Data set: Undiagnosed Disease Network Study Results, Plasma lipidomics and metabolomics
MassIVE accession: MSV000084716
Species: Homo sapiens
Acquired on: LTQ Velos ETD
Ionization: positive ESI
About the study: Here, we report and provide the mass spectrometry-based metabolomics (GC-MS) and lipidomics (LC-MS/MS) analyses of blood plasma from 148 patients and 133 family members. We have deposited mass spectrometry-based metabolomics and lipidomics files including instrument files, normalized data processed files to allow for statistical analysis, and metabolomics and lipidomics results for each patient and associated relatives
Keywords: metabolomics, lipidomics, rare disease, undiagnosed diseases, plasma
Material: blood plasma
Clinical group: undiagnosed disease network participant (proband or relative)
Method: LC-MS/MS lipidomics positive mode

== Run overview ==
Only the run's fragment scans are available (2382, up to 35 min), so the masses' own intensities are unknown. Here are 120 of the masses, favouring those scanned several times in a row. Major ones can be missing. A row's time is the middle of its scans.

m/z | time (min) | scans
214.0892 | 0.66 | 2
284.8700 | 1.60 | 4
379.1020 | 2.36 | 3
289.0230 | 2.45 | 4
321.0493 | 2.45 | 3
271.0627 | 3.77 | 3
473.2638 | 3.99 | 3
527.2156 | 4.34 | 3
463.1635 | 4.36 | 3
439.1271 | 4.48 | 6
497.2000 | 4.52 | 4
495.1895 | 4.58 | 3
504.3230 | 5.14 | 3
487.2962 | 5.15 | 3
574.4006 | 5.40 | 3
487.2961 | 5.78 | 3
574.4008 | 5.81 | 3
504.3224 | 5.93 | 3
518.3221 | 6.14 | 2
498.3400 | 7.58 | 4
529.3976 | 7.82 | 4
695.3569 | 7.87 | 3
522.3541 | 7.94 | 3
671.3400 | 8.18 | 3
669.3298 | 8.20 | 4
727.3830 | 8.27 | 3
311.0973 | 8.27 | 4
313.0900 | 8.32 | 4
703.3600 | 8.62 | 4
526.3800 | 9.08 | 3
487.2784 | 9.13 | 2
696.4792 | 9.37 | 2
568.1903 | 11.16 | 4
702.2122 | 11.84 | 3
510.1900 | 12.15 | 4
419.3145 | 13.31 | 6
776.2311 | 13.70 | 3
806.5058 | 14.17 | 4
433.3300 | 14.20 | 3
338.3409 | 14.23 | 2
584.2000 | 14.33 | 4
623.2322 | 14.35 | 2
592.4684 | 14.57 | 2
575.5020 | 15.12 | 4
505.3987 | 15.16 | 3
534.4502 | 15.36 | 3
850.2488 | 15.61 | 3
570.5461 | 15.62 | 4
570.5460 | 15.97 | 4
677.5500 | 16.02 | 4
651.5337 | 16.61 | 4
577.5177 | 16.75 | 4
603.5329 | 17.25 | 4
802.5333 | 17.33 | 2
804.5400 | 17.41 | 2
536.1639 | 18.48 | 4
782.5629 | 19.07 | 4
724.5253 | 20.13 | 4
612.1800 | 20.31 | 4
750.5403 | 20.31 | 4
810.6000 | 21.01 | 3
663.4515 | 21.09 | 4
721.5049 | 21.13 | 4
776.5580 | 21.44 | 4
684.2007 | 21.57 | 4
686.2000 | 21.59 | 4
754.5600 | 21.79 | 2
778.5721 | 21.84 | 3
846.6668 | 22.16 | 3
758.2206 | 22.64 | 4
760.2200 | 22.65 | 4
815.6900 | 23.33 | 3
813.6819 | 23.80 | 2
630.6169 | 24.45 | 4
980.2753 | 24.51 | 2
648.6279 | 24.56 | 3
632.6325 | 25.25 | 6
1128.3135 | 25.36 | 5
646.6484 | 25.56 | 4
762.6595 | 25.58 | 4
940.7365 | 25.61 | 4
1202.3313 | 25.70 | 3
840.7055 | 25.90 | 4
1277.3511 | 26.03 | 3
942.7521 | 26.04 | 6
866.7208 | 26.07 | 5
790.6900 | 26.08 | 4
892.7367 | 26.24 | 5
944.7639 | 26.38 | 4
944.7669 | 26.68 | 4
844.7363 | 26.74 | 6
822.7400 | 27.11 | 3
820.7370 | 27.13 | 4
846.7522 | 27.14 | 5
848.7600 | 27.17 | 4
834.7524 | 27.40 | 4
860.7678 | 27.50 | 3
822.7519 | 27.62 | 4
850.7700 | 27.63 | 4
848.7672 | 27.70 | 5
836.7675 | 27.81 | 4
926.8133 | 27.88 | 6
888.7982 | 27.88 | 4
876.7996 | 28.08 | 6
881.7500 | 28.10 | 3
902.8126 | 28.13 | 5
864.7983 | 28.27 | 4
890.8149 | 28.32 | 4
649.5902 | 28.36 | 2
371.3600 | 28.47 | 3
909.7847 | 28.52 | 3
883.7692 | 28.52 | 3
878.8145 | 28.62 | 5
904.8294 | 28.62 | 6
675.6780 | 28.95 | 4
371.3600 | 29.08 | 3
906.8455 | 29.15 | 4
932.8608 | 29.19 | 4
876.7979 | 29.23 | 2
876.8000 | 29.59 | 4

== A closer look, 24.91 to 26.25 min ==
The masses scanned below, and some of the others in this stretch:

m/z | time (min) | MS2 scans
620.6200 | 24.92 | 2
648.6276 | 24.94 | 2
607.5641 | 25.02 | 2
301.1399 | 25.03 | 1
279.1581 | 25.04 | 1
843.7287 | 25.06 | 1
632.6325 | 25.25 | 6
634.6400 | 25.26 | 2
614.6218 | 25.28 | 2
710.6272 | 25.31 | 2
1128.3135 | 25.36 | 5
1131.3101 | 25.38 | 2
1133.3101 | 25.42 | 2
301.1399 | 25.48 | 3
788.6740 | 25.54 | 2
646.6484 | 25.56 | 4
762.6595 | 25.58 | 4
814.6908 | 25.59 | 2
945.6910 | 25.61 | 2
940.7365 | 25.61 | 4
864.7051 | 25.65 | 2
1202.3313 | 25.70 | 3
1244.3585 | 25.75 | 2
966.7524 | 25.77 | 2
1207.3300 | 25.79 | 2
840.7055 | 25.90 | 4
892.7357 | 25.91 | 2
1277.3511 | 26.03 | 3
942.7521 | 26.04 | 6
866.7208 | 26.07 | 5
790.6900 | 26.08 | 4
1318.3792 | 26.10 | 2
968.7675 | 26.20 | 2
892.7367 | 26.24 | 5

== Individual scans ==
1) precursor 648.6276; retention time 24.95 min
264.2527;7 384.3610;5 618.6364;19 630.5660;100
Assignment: Composition C42H82NO3+; not identified further. A better scan would help confirm this.

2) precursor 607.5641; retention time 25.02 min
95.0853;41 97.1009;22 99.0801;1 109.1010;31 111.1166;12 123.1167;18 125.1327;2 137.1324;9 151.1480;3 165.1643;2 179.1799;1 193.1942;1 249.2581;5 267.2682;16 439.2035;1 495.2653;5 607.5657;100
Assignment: Composition C39H75O4+; not identified further. Confidence 1.00. Likely class: Glycerolipids.
Peak assignments: 95.0853 C7H11+; 97.1009 C7H13+; 109.1010 C8H13+; 111.1166 C8H15+; 123.1167 C9H15+; 125.1327 C9H17+; 137.1324 C10H17+; 151.1480 C11H19+; 165.1643 C12H21+; 249.2581 C18H33+; 267.2682 C18H35O+; 607.5657 C39H75O4+ (precursor)

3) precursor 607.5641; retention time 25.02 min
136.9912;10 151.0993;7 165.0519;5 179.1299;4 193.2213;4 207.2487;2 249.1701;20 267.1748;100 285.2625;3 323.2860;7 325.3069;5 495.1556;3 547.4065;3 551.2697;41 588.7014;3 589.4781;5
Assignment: Tentative composition C39H75O4+. A better scan would help confirm this.

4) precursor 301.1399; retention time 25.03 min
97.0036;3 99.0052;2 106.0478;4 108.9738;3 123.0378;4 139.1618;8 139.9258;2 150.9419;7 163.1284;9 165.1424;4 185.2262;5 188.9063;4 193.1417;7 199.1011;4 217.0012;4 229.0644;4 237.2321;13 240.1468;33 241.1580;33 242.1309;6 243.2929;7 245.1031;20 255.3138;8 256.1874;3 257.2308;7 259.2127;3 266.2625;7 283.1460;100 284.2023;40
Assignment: Tentative composition C16H22NaO4+. A better scan would help confirm this.

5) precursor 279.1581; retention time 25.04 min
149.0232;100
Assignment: C16H23O4+; most likely C16H22O4 as [M+H]+. No structure assigned. Confidence 0.79. Likely class: Benzene and substituted derivatives.
Candidates for C16H22O4 [M+H]+, with the chance of each: Octyl hydrogen phthalate, CCCCCCCCOC(=O)c1ccccc1C(=O)O (0.26); Dibutyl phthalate, CCCCOC(=O)c1ccccc1C(=O)OCCCC (0.08); Diisobutyl phthalate, CC(C)COC(=O)c1ccccc1C(=O)OCC(C)C (0.07); not listed (0.59)
Peak assignments: 149.0232 C8H5O3+ (C8H18O lost)

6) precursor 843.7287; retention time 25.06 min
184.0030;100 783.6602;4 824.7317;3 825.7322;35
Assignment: Tentative composition C49H100N2O6P+. A better scan would help confirm this.

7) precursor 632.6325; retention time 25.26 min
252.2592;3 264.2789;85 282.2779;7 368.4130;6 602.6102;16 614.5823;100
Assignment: Tentative composition C42H82NO2+. A better scan would help confirm this. Much of the strong signal is not assigned to this ion.

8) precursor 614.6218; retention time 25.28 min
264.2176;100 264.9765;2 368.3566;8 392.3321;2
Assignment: Composition C42H80NO+; not identified further. A better scan would help confirm this. Much of the strong signal is not assigned to this ion.

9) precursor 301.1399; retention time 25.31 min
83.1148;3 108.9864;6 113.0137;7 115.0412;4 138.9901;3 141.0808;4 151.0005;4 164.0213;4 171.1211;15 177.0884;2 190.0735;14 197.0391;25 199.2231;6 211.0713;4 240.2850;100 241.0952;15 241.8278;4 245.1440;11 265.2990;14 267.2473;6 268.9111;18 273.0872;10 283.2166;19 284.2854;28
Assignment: Tentative composition C16H22NaO4+. A better scan would help confirm this.

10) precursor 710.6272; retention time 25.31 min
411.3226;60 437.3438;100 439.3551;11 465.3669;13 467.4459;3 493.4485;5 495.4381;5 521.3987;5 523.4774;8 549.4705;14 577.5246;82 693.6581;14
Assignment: Composition C43H84NO6+; not identified further. A better scan would help confirm this. Much of the strong signal is not assigned to this ion.

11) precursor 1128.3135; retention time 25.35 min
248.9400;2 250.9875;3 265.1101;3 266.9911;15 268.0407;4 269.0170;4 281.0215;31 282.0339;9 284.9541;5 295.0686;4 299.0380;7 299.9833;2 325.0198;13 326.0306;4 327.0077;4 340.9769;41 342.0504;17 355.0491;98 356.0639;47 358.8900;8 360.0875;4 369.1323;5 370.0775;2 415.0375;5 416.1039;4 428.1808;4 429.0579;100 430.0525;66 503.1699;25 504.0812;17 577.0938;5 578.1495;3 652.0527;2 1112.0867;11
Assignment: Reads as siloxane background ion. A better scan would help confirm this. Confidence 0.93.

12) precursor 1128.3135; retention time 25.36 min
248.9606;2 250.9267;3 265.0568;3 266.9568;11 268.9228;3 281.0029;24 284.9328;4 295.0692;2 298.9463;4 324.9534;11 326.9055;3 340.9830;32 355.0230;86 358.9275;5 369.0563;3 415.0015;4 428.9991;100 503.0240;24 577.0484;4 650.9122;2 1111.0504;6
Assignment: Reads as siloxane background ion. A better scan would help confirm this. Confidence 0.93.

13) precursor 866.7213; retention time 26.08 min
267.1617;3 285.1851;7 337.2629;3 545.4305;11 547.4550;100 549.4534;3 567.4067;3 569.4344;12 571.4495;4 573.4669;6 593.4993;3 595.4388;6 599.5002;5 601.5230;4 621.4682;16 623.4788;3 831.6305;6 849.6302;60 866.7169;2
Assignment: Tentative composition C55H96NO6+.

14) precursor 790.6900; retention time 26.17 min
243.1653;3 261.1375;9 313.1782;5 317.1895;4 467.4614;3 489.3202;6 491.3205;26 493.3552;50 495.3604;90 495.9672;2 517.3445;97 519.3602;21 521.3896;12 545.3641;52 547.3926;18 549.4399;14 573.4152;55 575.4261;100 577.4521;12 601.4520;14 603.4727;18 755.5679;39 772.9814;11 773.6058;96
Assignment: Tentative composition C49H92NO6+. Much of the strong signal is not assigned to this ion.

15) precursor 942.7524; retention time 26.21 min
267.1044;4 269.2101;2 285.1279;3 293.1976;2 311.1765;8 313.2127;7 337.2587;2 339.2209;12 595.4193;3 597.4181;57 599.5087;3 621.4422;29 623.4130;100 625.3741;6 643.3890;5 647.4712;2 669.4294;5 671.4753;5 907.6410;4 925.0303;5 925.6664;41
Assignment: Tentative composition C61H100NO6+.

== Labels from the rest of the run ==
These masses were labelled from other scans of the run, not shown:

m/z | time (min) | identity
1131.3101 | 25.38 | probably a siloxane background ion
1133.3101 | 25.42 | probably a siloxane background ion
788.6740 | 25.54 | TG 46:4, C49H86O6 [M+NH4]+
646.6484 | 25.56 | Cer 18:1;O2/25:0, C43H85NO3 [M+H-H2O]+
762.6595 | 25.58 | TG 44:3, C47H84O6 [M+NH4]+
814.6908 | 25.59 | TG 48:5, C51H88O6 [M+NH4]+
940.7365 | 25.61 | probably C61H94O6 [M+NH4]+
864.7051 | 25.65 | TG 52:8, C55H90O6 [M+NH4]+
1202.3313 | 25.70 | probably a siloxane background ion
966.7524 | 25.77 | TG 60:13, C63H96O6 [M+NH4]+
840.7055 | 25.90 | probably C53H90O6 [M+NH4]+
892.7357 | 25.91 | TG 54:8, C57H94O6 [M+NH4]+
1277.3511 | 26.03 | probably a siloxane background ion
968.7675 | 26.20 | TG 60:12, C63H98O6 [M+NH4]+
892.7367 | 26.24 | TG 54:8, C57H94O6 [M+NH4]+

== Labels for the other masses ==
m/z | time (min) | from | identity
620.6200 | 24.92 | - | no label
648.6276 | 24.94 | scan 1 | probably C42H82NO3+
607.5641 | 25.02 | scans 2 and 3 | C39H75O4+
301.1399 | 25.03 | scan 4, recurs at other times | tentatively C16H22NaO4+ (perhaps background, or a peak's tail)
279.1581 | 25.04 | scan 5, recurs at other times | probably C16H22O4 [M+H]+ (perhaps background, or a peak's tail)
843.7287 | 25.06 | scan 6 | tentatively C49H100N2O6P+
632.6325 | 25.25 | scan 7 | tentatively C42H82NO2+ (the spectrum may be mixed)
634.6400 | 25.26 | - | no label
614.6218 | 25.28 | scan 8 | probably C42H80NO+ (the spectrum may be mixed)
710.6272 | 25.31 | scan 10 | probably C43H84NO6+ (the spectrum may be mixed)
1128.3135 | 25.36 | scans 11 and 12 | probably a siloxane background ion
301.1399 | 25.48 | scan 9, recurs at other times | tentatively C16H22NaO4+ (perhaps background, or a peak's tail)
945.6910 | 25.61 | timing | probably [M+Na]+ of the molecule that gives 940.7365 (C61H94O6)
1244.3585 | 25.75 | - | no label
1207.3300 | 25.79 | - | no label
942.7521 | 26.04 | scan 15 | tentatively C61H100NO6+
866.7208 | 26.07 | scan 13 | tentatively C55H96NO6+
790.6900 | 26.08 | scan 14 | tentatively C49H92NO6+ (the spectrum may be mixed)
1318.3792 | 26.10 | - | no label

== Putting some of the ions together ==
- At 25.61 min, 2 masses probably come from one molecule, C61H94O6: 940.7365 [M+NH4]+ and 945.6910 [M+Na]+.